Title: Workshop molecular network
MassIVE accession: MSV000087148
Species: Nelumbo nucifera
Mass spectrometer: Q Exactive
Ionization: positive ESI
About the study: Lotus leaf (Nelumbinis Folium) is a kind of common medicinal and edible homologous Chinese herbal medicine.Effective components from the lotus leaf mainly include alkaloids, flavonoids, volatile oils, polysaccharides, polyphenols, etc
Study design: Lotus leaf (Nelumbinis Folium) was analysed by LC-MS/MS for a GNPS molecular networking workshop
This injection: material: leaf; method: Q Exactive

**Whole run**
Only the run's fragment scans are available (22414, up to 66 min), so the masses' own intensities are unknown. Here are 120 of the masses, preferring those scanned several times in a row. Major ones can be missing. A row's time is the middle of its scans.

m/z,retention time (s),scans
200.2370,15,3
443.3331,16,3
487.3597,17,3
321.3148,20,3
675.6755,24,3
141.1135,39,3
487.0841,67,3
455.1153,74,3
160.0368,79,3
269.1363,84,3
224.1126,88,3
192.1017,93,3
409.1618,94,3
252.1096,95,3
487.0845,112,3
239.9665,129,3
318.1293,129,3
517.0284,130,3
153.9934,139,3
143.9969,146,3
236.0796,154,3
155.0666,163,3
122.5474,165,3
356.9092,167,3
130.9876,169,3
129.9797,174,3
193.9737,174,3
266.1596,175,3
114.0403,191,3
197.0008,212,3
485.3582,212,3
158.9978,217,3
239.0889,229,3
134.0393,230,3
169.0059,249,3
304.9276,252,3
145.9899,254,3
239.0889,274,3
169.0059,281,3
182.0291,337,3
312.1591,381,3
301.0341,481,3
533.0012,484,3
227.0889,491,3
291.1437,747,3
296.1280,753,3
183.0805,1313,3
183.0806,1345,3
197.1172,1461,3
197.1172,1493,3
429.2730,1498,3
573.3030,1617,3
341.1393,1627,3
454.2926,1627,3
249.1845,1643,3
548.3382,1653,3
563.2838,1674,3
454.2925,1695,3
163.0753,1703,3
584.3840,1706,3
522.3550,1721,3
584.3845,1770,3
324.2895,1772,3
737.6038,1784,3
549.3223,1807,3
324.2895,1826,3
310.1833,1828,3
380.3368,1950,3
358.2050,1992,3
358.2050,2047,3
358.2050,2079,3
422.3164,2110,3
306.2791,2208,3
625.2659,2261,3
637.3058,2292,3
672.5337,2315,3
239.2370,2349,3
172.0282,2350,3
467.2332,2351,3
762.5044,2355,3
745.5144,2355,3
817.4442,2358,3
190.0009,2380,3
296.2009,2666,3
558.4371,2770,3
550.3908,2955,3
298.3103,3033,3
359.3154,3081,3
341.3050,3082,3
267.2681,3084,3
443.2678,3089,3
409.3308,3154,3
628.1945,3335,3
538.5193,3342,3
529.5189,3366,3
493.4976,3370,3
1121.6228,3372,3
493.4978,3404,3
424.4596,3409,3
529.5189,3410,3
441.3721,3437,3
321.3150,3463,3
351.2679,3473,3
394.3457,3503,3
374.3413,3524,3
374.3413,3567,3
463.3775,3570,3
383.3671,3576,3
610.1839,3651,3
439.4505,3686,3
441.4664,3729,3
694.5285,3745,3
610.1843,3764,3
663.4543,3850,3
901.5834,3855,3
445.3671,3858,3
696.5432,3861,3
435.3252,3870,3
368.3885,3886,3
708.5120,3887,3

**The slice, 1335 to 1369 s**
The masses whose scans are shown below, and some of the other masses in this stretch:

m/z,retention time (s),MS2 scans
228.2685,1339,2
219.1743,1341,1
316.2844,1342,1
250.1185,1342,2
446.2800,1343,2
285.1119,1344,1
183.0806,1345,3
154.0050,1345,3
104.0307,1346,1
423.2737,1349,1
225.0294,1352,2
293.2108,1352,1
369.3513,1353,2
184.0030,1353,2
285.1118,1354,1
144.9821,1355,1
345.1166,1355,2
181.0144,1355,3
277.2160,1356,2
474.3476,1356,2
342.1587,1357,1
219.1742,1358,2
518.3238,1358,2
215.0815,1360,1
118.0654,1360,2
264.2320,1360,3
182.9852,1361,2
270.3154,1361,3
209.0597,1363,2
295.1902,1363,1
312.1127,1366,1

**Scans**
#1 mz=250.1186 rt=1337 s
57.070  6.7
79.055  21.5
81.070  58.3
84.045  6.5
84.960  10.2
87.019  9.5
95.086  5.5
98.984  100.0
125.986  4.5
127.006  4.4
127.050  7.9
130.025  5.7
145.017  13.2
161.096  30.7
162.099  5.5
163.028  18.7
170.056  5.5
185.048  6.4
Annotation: Low-mass fragments fit 170.056 C6H8N3O3+, 127.050 C5H7N2O2+, 95.086 C7H11+, 84.045 C4H6NO+, 81.070 C6H9+, 79.055 C6H7+.

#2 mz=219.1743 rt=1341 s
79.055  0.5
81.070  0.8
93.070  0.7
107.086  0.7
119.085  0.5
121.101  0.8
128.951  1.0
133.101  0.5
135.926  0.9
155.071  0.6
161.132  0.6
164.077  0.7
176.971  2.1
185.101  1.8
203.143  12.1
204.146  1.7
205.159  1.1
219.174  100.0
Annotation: Composition C15H23O+; not identified further.
Possible structures for C15H24O2 [M+H-H2O]+ (probability): 3,5-Di-tert-butyl-4-hydroxybenzyl alcohol, CC(C)(C)c1cc(CO)cc(C(C)(C)C)c1O: 0.29; 2,6-di-tert-butyl-4-methoxyphenol, COc1cc(C(C)(C)C)c(O)c(C(C)(C)C)c1: 0.05; not listed: 0.66
Annotated peaks: 79.055 C6H7+ loss of C9H16O; 81.070 C6H9+ loss of C9H14O; 93.070 C7H9+ loss of C8H14O; 107.086 C8H11+ loss of C7H12O; 119.085 C9H11+ loss of C6H12O; 121.101 C9H13+ loss of C6H10O; 133.101 C10H13+ loss of C5H10O; 161.132 C12H17+ loss of C3H6O; 203.143 C14H19O+ loss of CH4; 205.159 C14H21O+ loss of CH2; 219.174 C15H23O+ precursor

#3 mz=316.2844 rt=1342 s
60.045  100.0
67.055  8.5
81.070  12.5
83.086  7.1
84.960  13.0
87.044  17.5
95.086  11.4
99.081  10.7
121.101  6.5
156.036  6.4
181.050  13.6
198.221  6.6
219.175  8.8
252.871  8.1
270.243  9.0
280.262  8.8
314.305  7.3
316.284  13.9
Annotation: Composition C18H38NO3+; not identified further.
Annotated peaks: 60.045 C2H6NO+; 67.055 C5H7+; 81.070 C6H9+; 83.086 C6H11+; 87.044 C4H7O2+; 95.086 C7H11+; 99.081 C6H11O+; 121.101 C9H13+; 270.243 C16H32NO2+ loss of C2H6O; 316.284 C18H38NO3+ precursor

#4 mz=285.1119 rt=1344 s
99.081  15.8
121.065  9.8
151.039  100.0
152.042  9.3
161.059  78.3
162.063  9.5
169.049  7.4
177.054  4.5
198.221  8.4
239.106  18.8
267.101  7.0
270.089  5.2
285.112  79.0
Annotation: Ion C17H17O4+, likely [M+H]+ of C17H16O4; structure open.
Possible structures for C17H16O4 [M+H]+ (probability): Isoliquiritigenin 4,4'-dimethyl ether, COc1ccc(C=CC(=O)c2ccc(OC)cc2O)cc1: 0.06; COc1ccc(C2CC(=O)c3ccc(OC)cc3O2)cc1: 0.04; not listed: 0.90
Annotated peaks: 99.081 C6H11O+ loss of C11H6O3; 121.065 C8H9O+ loss of C9H8O3; 151.039 C8H7O3+ loss of C9H10O; 161.059 C10H9O2+ loss of C7H8O2; 169.049 C8H9O4+ loss of C9H8; 177.054 C10H9O3+ loss of C7H8O; 239.106 C16H15O2+ loss of CH2O2; 267.101 C17H15O3+ loss of H2O; 285.112 C17H17O4+ precursor

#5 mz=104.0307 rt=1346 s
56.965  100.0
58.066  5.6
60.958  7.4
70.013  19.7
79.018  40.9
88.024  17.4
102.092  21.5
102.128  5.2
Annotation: Unknown.

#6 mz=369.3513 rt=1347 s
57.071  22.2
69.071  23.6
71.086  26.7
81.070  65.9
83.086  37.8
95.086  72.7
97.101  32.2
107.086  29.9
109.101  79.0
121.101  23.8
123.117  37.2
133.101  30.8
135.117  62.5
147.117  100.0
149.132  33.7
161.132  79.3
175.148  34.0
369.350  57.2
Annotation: Composition C27H45+; not identified further. Class: Steroids and steroid derivatives.
Possible structures (probability): Cholestan-3-One, CC(C)CCCC(C)C1CCC2C3CCC4CC(=O)CCC4(C)C3CCC12C as [M+H-H2O]+: 0.18; 5-beta-cholestan-3-beta,6-beta-diol, CC(C)CCCC(C)C1CCC2C3CC(O)C4CC(O)CCC4(C)C3CCC12C as [M+H-2H2O]+: 0.07; 5beta-cholestane-3alpha,7alpha-diol, CC(C)CCCC(C)C1CCC2C3C(O)CC4CC(O)CCC4(C)C3CCC12C as [M+H-2H2O]+: 0.06; 5alpha-Hydroxycholesterol, CC(C)CCCC(C)C1CCC2C3CCC4(O)CC(O)CCC4(C)C3CCC12C as [M+H-2H2O]+: 0.06; CC(C)CCCC(C)C1CCC2C3CCC4CC(O)CC(O)C4(C)C3CCC12C as [M+H-2H2O]+: 0.05; not listed: 0.58
Annotated peaks: 57.071 C4H9+; 69.071 C5H9+; 71.086 C5H11+; 81.070 C6H9+; 83.086 C6H11+; 95.086 C7H11+; 97.101 C7H13+; 107.086 C8H11+; 109.101 C8H13+; 121.101 C9H13+; 123.117 C9H15+; 133.101 C10H13+; 135.117 C10H15+; 147.117 C11H15+; 149.132 C11H17+; 161.132 C12H17+; 175.148 C13H19+ loss of C14H26; 369.350 C27H45+ precursor

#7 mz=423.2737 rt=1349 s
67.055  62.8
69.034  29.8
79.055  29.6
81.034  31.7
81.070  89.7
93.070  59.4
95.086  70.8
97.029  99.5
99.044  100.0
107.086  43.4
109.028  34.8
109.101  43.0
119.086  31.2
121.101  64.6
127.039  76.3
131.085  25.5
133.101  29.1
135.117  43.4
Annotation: Composition C24H39O6+; not identified further.
Annotated peaks: 67.055 C5H7+; 69.034 C4H5O+; 79.055 C6H7+; 81.034 C5H5O+; 81.070 C6H9+; 93.070 C7H9+; 95.086 C7H11+; 97.029 C5H5O2+; 99.044 C5H7O2+; 107.086 C8H11+; 109.028 C6H5O2+; 109.101 C8H13+; 119.086 C9H11+; 121.101 C9H13+; 127.039 C6H7O3+; 131.085 C10H11+; 133.101 C10H13+; 135.117 C10H15+

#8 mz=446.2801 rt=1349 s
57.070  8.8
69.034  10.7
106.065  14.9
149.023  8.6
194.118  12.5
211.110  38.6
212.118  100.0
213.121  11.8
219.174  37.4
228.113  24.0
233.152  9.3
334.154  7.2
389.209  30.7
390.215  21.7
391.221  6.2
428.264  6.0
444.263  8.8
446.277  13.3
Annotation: Low-mass fragments fit 149.023 C8H5O3+, 106.065 C7H8N+, 69.034 C4H5O+.

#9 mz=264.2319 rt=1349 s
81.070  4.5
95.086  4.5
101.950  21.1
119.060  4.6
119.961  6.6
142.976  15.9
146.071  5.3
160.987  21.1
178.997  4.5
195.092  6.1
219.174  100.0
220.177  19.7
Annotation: Composition C17H30NO+; not identified further.
Annotated peaks: 81.070 C6H9+ loss of C11H21NO; 95.086 C7H11+ loss of C10H19NO; 219.174 C15H23O+ loss of C2H7N

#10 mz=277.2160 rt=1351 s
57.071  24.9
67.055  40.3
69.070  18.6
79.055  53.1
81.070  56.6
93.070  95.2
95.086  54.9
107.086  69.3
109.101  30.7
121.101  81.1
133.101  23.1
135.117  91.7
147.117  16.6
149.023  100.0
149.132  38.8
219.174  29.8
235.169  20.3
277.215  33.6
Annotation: Composition C18H29O2+; not identified further. Class: Fatty Acyls.
Annotated peaks: 57.071 C4H9+; 67.055 C5H7+; 69.070 C5H9+; 79.055 C6H7+ loss of C12H22O2; 81.070 C6H9+ loss of C12H20O2; 93.070 C7H9+ loss of C11H20O2; 95.086 C7H11+ loss of C11H18O2; 107.086 C8H11+ loss of C10H18O2; 109.101 C8H13+ loss of C10H16O2; 121.101 C9H13+ loss of C9H16O2; 133.101 C10H13+ loss of C8H16O2; 135.117 C10H15+ loss of C8H14O2; 147.117 C11H15+ loss of C7H14O2; 149.132 C11H17+ loss of C7H12O2; 219.174 C15H23O+ loss of C3H6O; 235.169 C15H23O2+ loss of C3H6; 277.215 C18H29O2+ precursor

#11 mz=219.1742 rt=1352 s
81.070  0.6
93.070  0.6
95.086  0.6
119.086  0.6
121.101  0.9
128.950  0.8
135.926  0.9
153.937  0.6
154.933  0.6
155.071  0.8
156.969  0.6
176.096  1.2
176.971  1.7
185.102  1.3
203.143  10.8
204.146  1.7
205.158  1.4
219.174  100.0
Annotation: Composition C15H23O+; not identified further.
Possible structures for C15H24O2 [M+H-H2O]+ (probability): 3,5-Di-tert-butyl-4-hydroxybenzyl alcohol, CC(C)(C)c1cc(CO)cc(C(C)(C)C)c1O: 0.29; 2,6-di-tert-butyl-4-methoxyphenol, COc1cc(C(C)(C)C)c(O)c(C(C)(C)C)c1: 0.05; not listed: 0.66
Annotated peaks: 81.070 C6H9+ loss of C9H14O; 93.070 C7H9+ loss of C8H14O; 95.086 C7H11+ loss of C8H12O; 119.086 C9H11+ loss of C6H12O; 121.101 C9H13+ loss of C6H10O; 203.143 C14H19O+ loss of CH4; 205.158 C14H21O+ loss of CH2; 219.174 C15H23O+ precursor

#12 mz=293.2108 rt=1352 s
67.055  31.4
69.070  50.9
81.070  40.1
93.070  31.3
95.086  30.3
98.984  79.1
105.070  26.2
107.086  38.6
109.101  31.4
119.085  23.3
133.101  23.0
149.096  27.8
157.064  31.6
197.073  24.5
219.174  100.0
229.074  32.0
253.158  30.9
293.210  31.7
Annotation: Composition C18H29O3+; not identified further.
Annotated peaks: 67.055 C5H7+; 69.070 C5H9+; 81.070 C6H9+; 93.070 C7H9+; 95.086 C7H11+ loss of C11H18O3; 105.070 C8H9+ loss of C10H20O3; 107.086 C8H11+ loss of C10H18O3; 109.101 C8H13+ loss of C10H16O3; 119.085 C9H11+ loss of C9H18O3; 133.101 C10H13+ loss of C8H16O3; 149.096 C10H13O+ loss of C8H16O2; 157.064 C11H9O+; 219.174 C15H23O+ loss of C3H6O2; 293.210 C18H29O3+ precursor

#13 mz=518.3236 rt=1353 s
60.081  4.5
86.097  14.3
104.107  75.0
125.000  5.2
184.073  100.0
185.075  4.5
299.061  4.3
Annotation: Fragments are those of a lysophosphatidylcholine. Mass fits LPC 18:3, C26H48NO7P, as [M+H]+.
Annotated peaks: 60.081 C3H10N+; 86.097 C5H12N+; 104.107 C5H14NO+; 125.000 C2H6O4P+; 184.073 C5H15NO4P+

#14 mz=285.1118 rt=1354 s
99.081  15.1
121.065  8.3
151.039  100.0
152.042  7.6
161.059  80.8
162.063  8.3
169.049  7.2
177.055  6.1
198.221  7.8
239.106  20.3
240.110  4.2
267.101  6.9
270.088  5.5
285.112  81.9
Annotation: Ion C17H17O4+, likely [M+H]+ of C17H16O4; structure open.
Possible structures for C17H16O4 [M+H]+ (probability): Isoliquiritigenin 4,4'-dimethyl ether, COc1ccc(C=CC(=O)c2ccc(OC)cc2O)cc1: 0.06; COc1ccc(C2CC(=O)c3ccc(OC)cc3O2)cc1: 0.04; not listed: 0.90
Annotated peaks: 99.081 C6H11O+ loss of C11H6O3; 121.065 C8H9O+ loss of C9H8O3; 151.039 C8H7O3+ loss of C9H10O; 161.059 C10H9O2+ loss of C7H8O2; 169.049 C8H9O4+ loss of C9H8; 177.055 C10H9O3+ loss of C7H8O; 239.106 C16H15O2+ loss of CH2O2; 285.112 C17H17O4+ precursor

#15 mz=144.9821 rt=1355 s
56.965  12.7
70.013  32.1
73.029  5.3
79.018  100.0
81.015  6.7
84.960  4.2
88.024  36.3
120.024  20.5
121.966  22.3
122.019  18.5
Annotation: No annotation.

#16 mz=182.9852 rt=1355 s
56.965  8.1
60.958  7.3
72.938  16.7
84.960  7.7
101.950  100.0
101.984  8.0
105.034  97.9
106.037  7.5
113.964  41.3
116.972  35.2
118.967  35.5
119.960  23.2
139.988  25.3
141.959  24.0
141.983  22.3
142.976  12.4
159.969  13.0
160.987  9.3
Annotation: Reads as inorganic or metal-containing ion.

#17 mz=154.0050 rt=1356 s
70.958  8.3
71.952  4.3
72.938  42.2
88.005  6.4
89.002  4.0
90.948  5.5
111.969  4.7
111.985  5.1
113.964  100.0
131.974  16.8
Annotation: Reads as inorganic or metal-containing ion.

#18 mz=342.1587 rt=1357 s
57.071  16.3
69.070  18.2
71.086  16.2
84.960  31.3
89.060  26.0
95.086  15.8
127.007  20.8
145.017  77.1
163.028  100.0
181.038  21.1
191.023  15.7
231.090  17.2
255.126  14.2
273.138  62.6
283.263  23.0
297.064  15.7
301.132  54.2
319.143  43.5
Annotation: Reads as metal adduct ion.

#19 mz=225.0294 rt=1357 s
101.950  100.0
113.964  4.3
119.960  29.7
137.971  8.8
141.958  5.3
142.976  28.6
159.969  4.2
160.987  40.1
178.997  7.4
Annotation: Reads as inorganic or metal-containing ion.

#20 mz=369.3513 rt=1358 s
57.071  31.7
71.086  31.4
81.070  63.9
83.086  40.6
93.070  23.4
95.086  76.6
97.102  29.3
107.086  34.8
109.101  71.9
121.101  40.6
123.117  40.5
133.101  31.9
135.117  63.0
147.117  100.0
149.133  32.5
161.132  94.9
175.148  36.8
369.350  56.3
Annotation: Composition C27H45+; not identified further. Class: Steroids and steroid derivatives.
Annotated peaks: 57.071 C4H9+; 71.086 C5H11+; 81.070 C6H9+; 83.086 C6H11+; 93.070 C7H9+; 95.086 C7H11+; 97.102 C7H13+; 107.086 C8H11+; 109.101 C8H13+; 121.101 C9H13+; 123.117 C9H15+; 133.101 C10H13+; 135.117 C10H15+; 147.117 C11H15+; 149.133 C11H17+; 161.132 C12H17+; 175.148 C13H19+ loss of C14H26; 369.350 C27H45+ precursor

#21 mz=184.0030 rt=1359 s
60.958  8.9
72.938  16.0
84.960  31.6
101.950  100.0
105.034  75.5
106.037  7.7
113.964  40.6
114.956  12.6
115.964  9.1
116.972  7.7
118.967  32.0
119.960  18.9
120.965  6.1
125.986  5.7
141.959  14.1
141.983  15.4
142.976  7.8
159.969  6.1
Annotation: Reads as inorganic or metal-containing ion.

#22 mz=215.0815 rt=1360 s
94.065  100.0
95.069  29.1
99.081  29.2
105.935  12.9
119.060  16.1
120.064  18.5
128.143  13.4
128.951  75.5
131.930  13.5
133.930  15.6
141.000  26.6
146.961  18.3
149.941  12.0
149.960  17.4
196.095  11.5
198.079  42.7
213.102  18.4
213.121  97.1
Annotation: Ion formula probably C12H11N2O2+. Some main peaks are unassigned, so the spectrum may be mixed.

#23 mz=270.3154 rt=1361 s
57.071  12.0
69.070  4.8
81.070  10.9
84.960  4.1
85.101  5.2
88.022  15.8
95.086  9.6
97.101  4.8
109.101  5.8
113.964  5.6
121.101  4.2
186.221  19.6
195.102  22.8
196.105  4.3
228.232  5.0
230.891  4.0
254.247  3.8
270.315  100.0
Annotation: Ion formula probably C18H40N+.

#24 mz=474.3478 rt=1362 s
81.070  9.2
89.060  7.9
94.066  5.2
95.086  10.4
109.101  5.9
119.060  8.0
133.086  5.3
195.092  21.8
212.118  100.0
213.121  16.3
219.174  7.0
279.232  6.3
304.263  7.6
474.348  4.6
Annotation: Low-mass fragments fit 133.086 C6H13O3+, 119.060 C7H7N2+, 109.101 C8H13+, 95.086 C7H11+, 94.066 C6H8N+, 89.060 C4H9O2+, 81.070 C6H9+.

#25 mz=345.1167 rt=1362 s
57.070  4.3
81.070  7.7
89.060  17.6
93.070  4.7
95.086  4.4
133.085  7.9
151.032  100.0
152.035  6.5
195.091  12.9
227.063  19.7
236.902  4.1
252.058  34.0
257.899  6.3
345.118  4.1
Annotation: Ion C20H17N4S+, likely [M+H]+ of C20H16N4S; structure open.
Annotated peaks: 57.070 C4H9+; 81.070 C6H9+; 93.070 C7H9+; 151.032 C7H7N2S+ loss of C13H10N2; 195.091 C13H11N2+ loss of C7H6N2S; 227.063 C13H11N2S+ loss of C7H6N2; 252.058 C14H10N3S+ loss of C6H7N; 345.118 C20H17N4S+ precursor

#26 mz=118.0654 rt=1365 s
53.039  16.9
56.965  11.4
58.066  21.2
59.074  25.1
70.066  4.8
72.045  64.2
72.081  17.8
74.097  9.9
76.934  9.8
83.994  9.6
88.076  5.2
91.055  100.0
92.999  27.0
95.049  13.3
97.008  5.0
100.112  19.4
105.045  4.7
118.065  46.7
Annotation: Composition C8H8N+; not identified further.

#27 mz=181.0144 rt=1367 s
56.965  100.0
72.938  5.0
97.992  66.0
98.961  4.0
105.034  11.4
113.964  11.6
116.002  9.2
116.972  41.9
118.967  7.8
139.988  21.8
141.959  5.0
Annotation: Reads as inorganic or metal-containing ion.

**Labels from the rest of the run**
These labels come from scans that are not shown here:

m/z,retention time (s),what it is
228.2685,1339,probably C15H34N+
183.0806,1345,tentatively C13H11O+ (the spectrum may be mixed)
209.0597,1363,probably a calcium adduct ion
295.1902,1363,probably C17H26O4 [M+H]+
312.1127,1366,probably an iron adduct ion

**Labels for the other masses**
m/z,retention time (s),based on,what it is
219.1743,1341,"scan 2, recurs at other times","C15H23O+ (perhaps background, or a peak's tail)"
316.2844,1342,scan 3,C18H38NO3+
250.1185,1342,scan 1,unknown
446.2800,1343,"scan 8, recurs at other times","unknown (perhaps background, or a peak's tail)"
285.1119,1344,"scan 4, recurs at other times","probably C17H16O4 [M+H]+ (perhaps background, or a peak's tail)"
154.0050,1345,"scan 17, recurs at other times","probably an inorganic or metal-containing ion (perhaps background, or a peak's tail)"
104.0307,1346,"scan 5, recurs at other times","unknown (perhaps background, or a peak's tail)"
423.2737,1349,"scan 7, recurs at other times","C24H39O6+ (perhaps background, or a peak's tail)"
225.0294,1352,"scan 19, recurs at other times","probably an inorganic or metal-containing ion (perhaps background, or a peak's tail)"
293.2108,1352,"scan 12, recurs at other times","C18H29O3+ (perhaps background, or a peak's tail)"
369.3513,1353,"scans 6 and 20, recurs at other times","C27H45+ (perhaps background, or a peak's tail)"
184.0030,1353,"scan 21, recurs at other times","probably an inorganic or metal-containing ion (perhaps background, or a peak's tail)"
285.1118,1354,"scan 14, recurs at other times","probably C17H16O4 [M+H]+ (perhaps background, or a peak's tail)"
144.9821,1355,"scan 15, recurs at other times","unknown (perhaps background, or a peak's tail)"
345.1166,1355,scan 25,probably C20H16N4S [M+H]+
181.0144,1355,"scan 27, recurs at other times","probably an inorganic or metal-containing ion (perhaps background, or a peak's tail)"
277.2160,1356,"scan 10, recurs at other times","C18H29O2+ (perhaps background, or a peak's tail)"
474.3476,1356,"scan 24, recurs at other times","unknown (perhaps background, or a peak's tail)"
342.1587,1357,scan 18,probably a metal adduct ion
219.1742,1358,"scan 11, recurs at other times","C15H23O+ (perhaps background, or a peak's tail)"
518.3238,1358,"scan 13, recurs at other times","LPC 18:3, C26H48NO7P [M+H]+ (perhaps background, or a peak's tail)"
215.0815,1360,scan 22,tentatively C12H11N2O2+ (the spectrum may be mixed)
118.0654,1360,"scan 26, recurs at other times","probably C8H8N+ (perhaps background, or a peak's tail)"
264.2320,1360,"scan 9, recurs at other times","C17H30NO+ (perhaps background, or a peak's tail)"
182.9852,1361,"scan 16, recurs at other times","probably an inorganic or metal-containing ion (perhaps background, or a peak's tail)"
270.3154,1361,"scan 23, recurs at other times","tentatively C18H40N+ (perhaps background, or a peak's tail)"